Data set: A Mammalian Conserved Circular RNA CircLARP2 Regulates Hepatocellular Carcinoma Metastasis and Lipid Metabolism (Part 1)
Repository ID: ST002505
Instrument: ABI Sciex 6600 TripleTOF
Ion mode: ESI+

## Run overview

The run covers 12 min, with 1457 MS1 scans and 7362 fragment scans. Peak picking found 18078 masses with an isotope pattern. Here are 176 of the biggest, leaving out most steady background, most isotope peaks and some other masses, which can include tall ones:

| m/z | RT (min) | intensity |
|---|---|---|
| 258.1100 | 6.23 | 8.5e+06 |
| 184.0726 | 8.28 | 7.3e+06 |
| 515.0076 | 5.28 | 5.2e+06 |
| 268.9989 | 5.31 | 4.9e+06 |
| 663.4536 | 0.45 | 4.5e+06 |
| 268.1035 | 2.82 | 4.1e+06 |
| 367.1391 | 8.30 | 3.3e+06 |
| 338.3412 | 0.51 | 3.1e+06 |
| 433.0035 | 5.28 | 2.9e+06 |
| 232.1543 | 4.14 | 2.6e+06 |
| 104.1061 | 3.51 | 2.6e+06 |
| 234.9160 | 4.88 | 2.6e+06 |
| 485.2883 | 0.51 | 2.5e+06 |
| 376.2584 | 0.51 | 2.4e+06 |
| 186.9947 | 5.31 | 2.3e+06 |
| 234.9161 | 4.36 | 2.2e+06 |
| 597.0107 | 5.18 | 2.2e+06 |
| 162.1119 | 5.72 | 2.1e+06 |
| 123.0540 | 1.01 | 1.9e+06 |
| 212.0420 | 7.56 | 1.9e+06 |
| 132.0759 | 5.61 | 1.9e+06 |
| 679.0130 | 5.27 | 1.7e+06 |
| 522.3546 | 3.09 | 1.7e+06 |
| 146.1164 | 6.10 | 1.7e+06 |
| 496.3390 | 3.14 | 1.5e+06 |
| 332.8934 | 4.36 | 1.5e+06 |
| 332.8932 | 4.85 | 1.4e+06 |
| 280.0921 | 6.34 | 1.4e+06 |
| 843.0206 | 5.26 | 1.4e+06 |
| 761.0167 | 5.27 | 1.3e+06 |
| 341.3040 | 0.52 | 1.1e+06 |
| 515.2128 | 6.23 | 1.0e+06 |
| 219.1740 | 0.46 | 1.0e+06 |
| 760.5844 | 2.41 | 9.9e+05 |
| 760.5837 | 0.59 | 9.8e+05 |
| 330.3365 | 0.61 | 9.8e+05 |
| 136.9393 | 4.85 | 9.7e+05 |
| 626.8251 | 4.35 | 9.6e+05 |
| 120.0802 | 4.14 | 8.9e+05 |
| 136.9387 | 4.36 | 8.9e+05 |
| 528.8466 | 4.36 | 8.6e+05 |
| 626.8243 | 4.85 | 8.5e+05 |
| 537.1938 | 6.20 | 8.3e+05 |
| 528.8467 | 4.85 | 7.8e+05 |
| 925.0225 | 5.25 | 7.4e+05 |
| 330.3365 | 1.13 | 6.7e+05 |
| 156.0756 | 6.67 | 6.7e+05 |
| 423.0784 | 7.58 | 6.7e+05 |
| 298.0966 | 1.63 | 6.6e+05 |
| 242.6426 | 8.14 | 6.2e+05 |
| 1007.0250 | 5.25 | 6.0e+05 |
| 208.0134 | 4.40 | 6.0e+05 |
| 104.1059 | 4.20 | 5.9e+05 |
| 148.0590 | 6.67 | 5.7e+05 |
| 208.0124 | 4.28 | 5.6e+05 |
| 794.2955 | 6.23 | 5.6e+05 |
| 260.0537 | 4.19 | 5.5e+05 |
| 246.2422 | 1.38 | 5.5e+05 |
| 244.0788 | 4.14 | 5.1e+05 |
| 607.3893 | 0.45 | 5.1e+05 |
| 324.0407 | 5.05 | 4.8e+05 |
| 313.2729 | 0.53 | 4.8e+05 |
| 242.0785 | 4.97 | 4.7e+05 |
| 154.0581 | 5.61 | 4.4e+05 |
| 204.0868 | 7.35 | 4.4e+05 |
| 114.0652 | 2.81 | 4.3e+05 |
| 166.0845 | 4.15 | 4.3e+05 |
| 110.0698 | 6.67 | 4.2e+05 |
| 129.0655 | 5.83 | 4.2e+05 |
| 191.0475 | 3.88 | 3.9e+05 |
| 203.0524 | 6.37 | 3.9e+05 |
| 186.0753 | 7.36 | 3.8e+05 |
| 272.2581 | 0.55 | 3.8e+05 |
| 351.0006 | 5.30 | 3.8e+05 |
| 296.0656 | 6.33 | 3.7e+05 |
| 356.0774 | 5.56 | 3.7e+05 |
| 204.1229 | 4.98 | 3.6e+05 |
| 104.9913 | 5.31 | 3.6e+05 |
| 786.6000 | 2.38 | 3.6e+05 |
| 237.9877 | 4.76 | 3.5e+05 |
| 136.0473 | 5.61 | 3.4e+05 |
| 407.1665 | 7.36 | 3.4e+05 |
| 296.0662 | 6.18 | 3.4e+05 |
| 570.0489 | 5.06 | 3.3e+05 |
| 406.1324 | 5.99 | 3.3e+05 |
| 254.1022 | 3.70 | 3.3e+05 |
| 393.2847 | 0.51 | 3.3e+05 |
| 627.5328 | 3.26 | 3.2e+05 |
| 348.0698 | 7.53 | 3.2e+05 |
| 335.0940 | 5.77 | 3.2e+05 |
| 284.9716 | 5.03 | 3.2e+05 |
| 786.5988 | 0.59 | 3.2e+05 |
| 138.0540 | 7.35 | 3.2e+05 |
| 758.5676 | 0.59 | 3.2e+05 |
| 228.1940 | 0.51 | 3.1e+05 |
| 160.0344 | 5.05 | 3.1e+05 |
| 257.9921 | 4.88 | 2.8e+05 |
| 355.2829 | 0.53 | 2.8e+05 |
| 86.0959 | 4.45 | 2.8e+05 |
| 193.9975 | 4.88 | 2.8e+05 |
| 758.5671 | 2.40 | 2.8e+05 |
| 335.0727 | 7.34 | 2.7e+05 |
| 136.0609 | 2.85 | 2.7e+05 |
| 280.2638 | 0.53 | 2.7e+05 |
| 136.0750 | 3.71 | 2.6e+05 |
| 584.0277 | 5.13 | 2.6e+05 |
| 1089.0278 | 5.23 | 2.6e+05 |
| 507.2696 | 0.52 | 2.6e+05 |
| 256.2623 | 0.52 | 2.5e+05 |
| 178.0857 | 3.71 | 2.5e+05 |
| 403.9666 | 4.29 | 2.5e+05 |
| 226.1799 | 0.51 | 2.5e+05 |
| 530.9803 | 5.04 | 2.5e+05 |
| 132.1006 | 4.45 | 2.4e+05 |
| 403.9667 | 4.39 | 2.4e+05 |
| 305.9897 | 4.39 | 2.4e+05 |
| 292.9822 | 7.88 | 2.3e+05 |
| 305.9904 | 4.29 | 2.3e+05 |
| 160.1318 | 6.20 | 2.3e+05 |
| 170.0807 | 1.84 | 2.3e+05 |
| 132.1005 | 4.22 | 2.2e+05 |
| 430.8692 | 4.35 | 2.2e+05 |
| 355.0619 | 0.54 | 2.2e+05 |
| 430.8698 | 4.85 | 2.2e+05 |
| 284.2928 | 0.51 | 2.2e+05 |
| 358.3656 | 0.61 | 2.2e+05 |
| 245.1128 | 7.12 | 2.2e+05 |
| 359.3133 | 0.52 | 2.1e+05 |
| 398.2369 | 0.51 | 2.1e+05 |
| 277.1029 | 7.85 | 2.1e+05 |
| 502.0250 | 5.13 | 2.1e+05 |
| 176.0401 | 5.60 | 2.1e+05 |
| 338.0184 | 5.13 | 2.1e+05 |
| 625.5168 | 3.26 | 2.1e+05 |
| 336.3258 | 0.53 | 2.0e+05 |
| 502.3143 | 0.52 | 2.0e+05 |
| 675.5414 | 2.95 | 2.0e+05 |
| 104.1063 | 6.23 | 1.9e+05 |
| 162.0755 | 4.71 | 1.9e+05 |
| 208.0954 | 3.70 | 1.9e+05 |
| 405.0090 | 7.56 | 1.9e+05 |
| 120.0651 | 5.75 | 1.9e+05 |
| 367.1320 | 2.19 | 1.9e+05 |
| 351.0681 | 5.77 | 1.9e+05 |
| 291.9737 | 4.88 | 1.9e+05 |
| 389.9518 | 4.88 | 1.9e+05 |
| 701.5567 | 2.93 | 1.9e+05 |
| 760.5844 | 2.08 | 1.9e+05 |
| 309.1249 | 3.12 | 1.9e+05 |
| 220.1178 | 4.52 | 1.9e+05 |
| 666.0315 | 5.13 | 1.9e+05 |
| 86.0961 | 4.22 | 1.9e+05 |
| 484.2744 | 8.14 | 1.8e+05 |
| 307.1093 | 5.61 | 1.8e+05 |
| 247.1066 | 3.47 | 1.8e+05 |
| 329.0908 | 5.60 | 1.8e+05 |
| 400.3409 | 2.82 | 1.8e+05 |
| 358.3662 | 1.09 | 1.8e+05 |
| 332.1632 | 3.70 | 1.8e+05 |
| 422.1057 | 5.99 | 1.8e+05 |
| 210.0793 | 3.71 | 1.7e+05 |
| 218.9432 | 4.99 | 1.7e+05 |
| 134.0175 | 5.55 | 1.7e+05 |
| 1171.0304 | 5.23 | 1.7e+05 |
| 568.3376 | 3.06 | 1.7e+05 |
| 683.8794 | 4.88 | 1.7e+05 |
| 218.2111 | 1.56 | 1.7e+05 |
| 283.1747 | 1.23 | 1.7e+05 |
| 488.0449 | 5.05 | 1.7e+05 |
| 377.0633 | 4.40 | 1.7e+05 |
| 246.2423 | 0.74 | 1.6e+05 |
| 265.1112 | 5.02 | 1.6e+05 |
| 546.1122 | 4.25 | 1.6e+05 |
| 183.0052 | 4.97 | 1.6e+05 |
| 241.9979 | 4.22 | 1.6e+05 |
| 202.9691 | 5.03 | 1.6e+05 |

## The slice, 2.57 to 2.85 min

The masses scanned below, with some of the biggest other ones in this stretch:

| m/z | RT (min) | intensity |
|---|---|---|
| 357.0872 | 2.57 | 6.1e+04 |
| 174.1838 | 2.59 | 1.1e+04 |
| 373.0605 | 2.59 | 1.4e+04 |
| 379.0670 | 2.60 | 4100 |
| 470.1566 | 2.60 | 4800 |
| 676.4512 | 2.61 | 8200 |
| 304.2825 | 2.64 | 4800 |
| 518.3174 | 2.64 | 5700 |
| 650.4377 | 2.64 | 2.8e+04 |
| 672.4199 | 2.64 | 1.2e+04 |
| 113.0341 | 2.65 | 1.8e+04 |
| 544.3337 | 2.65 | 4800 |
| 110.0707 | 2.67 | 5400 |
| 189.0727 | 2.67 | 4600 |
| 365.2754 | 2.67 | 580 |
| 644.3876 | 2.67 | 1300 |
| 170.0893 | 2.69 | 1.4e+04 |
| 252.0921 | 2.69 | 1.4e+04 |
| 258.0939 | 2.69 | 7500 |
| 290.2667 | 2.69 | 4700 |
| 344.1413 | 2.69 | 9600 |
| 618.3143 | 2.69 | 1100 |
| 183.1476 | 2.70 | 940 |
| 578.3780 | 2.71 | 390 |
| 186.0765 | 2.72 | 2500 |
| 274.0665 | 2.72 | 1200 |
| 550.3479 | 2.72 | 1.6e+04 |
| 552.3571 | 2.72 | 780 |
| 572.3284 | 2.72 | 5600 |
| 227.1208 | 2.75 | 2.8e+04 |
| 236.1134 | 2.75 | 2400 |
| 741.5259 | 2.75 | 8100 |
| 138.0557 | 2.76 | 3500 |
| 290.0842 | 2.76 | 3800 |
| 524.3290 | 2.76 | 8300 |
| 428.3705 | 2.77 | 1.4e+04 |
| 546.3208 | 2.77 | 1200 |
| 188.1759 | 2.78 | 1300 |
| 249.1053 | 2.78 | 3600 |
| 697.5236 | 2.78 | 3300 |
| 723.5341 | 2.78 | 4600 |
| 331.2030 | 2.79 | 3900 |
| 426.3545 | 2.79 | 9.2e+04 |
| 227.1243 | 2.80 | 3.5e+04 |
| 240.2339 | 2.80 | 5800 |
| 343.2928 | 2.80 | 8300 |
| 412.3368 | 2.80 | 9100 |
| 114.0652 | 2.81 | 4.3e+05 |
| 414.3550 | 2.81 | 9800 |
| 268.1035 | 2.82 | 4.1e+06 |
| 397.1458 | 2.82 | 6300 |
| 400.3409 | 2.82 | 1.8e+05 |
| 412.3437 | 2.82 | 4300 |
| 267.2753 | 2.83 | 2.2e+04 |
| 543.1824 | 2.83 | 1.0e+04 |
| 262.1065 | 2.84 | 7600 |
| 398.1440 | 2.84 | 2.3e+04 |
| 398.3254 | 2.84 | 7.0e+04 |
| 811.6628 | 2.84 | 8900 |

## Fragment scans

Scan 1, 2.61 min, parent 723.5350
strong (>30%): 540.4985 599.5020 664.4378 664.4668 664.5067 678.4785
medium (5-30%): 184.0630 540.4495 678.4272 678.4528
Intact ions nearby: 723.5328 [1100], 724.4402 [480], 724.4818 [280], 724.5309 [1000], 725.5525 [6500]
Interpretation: Best ion formula, uncertain: C39H77N2NaO6P+. Another ion of the same compound would help confirm this. Estimated probability 0.72.
Peaks: 664.4668: C36H68NNaO6P+ loss of C3H9N; 678.4785: C37H70NNaO6P+ loss of C2H7N

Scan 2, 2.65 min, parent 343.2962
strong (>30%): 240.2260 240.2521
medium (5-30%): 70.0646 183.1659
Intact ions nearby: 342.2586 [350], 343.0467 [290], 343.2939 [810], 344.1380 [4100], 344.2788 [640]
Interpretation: The ion is C19H39N2O3+. This scan alone may not settle the call. Some main peaks are unassigned, so the spectrum may be mixed. The spectrum may be mixed.

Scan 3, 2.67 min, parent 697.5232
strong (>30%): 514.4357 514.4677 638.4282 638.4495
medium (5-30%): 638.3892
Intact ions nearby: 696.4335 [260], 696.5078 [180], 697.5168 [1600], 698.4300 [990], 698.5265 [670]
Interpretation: C37H75N2NaO6P+; most likely C37H75N2O6P as [M+Na]+. No structure assigned. Estimated probability 0.81. Likely class: Sphingolipids.
Peaks: 638.4495: C34H66NNaO6P+ loss of C3H9N

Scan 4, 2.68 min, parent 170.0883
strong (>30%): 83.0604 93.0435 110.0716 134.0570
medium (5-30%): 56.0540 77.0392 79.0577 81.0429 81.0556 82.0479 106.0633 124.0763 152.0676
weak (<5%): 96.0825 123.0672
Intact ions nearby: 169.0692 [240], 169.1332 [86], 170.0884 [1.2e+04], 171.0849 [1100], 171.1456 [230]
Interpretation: No formula scored well. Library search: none.

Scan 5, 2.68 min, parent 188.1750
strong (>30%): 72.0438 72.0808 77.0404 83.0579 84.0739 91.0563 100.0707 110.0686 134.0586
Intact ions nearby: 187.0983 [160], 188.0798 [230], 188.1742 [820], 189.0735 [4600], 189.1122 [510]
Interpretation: C9H22N3O+; most likely C9H21N3O as [M+H]+. No structure assigned. Some main peaks are unassigned, so the spectrum may be mixed.

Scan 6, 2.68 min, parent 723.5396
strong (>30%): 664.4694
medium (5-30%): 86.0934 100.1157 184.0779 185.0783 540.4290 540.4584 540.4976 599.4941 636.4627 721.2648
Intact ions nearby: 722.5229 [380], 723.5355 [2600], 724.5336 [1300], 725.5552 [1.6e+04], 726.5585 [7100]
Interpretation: Best ion formula, uncertain: C39H77N2NaO6P+. Estimated probability 0.59.
Peaks: 664.4694: C36H68NNaO6P+ loss of C3H9N

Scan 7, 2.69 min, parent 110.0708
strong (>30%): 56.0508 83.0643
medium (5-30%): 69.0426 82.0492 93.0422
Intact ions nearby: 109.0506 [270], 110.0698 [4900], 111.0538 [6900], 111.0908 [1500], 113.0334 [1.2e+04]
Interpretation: The ion is C5H8N3+. This scan alone may not settle the call.

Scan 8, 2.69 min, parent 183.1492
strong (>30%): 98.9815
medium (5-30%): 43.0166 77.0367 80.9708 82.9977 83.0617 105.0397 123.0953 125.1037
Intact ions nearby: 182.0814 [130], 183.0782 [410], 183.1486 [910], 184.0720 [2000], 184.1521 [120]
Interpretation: Low-mass fragments fit 83.0617 C4H7N2+, 43.0166 C2H3O+. No formula scored well. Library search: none.

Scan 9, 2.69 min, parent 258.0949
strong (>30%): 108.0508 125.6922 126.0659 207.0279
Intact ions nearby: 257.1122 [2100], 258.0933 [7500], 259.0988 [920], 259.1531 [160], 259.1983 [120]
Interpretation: The ion is C9H17NNaO6+. Another ion of the same compound would help confirm this. Some main peaks are unassigned, so the spectrum may be mixed.

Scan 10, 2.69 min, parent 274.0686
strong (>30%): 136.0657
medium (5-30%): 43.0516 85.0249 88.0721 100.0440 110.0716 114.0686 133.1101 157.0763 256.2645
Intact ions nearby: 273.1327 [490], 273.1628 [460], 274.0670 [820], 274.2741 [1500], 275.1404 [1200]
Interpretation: [M+K]+ of C9H17NO6; a weak lead is Methyl 2-acetamido-2-deoxy-glucopyranoside, COC1OC(CO)C(O)C(O)C1NC(C)=O or something close to it. Estimated probability 0.65. Likely class: Organooxygen compounds. Another ion of the same compound would help confirm this. The spectrum may be mixed.

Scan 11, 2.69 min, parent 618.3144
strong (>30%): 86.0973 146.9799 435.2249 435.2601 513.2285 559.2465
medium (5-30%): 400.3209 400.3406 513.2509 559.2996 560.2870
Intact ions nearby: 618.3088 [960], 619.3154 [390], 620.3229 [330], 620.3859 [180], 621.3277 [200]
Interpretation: Best ion formula, uncertain: C28H54KNO9P+. Another ion of the same compound would help confirm this. Estimated probability 0.77.
Peaks: 86.0973: C5H12N+; 400.3209: C26H42NO2+; 400.3406: C23H46NO4+; 559.2465: C25H45KO9P+ loss of C3H9N

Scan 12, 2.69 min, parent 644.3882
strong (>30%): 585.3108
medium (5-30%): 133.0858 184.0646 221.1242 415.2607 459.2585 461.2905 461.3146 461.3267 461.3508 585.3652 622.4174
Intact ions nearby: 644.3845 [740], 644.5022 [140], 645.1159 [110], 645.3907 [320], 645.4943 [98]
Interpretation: Probably PC 23:1;O, C31H60NO9P, as [M+Na]+. Another ion of the same compound would help confirm this. Estimated probability 0.75.
Peaks: 585.3108: C28H51NaO9P+ loss of C3H9N

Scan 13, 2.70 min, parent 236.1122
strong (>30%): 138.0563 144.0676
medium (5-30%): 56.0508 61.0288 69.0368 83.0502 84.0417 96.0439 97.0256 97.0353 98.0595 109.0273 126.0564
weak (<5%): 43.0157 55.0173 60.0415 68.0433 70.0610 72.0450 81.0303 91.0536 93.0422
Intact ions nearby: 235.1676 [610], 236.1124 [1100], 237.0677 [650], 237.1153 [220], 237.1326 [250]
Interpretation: C9H18NO6+; most likely C9H17NO6 as [M+H]+. No structure assigned. Estimated probability 0.94. Likely class: Organooxygen compounds.
Ranked candidates for C9H17NO6 [M+H]+: Methyl 2-acetamido-2-deoxy-glucopyranoside, COC1OC(CO)C(O)C(O)C1NC(C)=O, p=0.11; COC1C(O)C(CO)OC(O)C1NC(C)=O, p=0.04; none of these, p=0.85
Peaks: 56.0508: C3H6N+; 61.0288: C2H5O2+; 83.0502: C5H7O+; 96.0439: C5H6NO+; 98.0595: C5H8NO+; 109.0273: C6H5O2+; 126.0564: C6H8NO2+; 138.0563: C7H8NO2+

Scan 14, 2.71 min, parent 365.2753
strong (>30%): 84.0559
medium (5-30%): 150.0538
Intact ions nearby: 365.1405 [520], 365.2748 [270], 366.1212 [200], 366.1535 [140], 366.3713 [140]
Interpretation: [M+Na]+ of C19H38N2O3; a weak lead is Lauramidopropyl betaine, CCCCCCCCCCCC(=O)NCCC[N+](C)(C)CC(=O)[O-] or something close to it. Another ion of the same compound would help confirm this. Estimated probability 0.59. The spectrum may be mixed.

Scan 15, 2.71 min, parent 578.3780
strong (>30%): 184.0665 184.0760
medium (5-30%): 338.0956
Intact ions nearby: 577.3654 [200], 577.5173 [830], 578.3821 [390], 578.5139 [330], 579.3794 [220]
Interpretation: The ion is C29H57NO8P+. This scan alone may not settle the call. The spectrum may be mixed.

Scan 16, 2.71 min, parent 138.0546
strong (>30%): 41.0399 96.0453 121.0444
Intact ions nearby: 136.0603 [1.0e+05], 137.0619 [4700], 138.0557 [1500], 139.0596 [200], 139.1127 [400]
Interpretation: The ion is C7H8NO2+. This scan alone may not settle the call. Estimated probability 0.91.
Peaks: 41.0399: C3H5+ loss of C4H3NO2; 96.0453: C5H6NO+ loss of C2H2O

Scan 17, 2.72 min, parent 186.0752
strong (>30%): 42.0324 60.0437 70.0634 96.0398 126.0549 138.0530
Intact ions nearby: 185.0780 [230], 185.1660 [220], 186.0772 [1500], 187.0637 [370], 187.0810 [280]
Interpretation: Best ion formula, uncertain: C8H12NO4+. Some main peaks are unassigned, so the spectrum may be mixed.

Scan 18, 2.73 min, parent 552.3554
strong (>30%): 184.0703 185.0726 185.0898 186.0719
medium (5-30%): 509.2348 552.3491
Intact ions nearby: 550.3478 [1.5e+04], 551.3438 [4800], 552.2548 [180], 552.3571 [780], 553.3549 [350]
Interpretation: Best ion formula, uncertain: C27H53NO8P+. What was isolated is the M+2 isotope of that ion.

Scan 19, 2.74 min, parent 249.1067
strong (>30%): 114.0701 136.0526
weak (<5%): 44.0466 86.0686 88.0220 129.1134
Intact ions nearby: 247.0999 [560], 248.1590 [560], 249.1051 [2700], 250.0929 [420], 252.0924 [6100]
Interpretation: The ion is C8H14N6NaO2+. Another ion of the same compound would help confirm this. Estimated probability 0.94.

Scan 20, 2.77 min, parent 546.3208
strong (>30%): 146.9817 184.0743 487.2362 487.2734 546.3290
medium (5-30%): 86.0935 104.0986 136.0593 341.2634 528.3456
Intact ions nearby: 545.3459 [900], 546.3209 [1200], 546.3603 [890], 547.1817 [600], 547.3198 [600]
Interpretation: The ion is C25H50NNaO8P+. Estimated probability 0.97. Likely class: Glycerophospholipids. Another ion of the same compound would help confirm this.
Peaks: 136.0593: C4H10NO4+; 146.9817: C2H5NaO4P+

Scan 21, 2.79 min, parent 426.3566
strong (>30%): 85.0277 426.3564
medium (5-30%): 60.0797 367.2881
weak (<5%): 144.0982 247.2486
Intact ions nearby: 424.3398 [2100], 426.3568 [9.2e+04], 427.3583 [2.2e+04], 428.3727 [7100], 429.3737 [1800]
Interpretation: The ion is C25H48NO4+. Estimated probability 1.00. Likely class: Fatty Acyls.
Peaks: 60.0797: C3H10N+; 85.0277: C4H5O2+; 426.3564: precursor

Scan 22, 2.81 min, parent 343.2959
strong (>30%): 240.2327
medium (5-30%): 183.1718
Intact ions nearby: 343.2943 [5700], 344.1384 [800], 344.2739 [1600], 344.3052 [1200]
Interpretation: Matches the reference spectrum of Lauramidopropyl betaine. Formula C19H38N2O3, ion [M+H]+, structure CCCCCCCCCCCC(=O)NCCC[N+](C)(C)CC(=O)[O-]. Branching and double-bond position are not determined by this spectrum. Class: Organic acids and derivatives > Carboxylic acids and derivatives.
Peaks: 240.2327: C15H30NO+

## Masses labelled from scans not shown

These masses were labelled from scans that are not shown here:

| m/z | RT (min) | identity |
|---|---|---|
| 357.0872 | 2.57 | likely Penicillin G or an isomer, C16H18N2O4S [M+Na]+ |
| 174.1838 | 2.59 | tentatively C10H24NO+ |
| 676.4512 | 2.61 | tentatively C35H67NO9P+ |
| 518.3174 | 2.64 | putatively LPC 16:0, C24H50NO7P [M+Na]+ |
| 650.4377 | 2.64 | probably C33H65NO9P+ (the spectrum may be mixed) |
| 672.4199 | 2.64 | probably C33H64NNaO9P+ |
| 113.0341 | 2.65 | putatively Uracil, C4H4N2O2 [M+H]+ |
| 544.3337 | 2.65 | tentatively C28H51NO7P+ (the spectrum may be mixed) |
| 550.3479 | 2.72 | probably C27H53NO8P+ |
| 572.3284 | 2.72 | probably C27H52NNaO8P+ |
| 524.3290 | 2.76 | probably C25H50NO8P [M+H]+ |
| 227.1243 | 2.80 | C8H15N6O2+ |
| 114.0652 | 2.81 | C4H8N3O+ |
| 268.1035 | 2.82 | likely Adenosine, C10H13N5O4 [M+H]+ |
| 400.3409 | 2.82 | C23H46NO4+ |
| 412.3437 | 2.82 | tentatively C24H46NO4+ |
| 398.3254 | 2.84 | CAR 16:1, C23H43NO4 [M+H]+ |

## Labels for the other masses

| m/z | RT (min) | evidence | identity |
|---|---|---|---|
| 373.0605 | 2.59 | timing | probably [M+K]+ of the molecule that gives 357.0872 (likely Penicillin G or an isomer) |
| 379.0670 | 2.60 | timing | probably [M+2Na-H]+ of the molecule that gives 357.0872 (likely Penicillin G or an isomer) |
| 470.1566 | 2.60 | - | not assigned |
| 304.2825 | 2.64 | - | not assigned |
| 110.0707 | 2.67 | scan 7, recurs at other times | probably C5H8N3+ (perhaps background, or a peak's tail) |
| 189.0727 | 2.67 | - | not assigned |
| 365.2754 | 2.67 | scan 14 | tentatively Lauramidopropyl betaine or an isomer, C19H38N2O3 [M+Na]+ (the spectrum may be mixed), usually a lab contaminant |
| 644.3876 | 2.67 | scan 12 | likely PC 23:1;O, C31H60NO9P [M+Na]+ |
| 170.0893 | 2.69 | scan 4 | not assigned |
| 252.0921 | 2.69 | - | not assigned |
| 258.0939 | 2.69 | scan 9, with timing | probably [M+Na]+ of the molecule that gives 274.0665 (tentatively Methyl 2-acetamido-2-deoxy-glucopyranoside or an isomer) |
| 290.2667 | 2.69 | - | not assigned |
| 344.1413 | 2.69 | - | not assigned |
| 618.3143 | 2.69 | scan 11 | tentatively C28H54KNO9P+ |
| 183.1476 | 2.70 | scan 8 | not assigned |
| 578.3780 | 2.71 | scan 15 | probably C29H57NO8P+ (the spectrum may be mixed) |
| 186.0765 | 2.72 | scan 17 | tentatively C8H12NO4+ (the spectrum may be mixed) |
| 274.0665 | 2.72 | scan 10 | tentatively Methyl 2-acetamido-2-deoxy-glucopyranoside or an isomer, C9H17NO6 [M+K]+ (the spectrum may be mixed) |
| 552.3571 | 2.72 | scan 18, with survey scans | probably an isotope peak of 550.3479 |
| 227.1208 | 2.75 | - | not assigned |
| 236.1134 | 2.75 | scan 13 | probably C9H17NO6 [M+H]+ |
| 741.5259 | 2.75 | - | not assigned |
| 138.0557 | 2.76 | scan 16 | probably C7H8NO2+ |
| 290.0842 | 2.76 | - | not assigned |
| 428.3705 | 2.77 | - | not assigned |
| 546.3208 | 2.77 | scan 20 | probably C25H50NNaO8P+ |
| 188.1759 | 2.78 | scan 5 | probably C9H21N3O [M+H]+ (the spectrum may be mixed) |
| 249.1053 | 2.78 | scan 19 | probably C8H14N6NaO2+ |
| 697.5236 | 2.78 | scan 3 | probably C37H75N2O6P [M+Na]+ |
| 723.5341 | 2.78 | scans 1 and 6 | tentatively C39H77N2NaO6P+ |
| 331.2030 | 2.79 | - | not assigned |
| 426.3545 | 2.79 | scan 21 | C25H48NO4+ |
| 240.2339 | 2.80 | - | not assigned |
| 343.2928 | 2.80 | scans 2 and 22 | putatively Lauramidopropyl betaine or an isomer, C19H38N2O3 [M+H]+, usually a lab contaminant |
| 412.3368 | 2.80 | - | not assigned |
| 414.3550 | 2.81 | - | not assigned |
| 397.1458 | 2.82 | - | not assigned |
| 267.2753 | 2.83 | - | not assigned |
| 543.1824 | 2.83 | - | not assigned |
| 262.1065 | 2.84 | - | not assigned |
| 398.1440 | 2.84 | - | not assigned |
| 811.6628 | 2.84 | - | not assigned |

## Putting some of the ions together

- At 2.57 min, 3 masses probably come from one molecule, likely Penicillin G or an isomer (C16H18N2O4S): 357.0872 [M+Na]+, 373.0605 [M+K]+ and 379.0670 [M+2Na-H]+.
- At 2.72 min, 2 masses probably come from one molecule, tentatively Methyl 2-acetamido-2-deoxy-glucopyranoside or an isomer (C9H17NO6): 274.0665 [M+K]+ and 258.0939 [M+Na]+.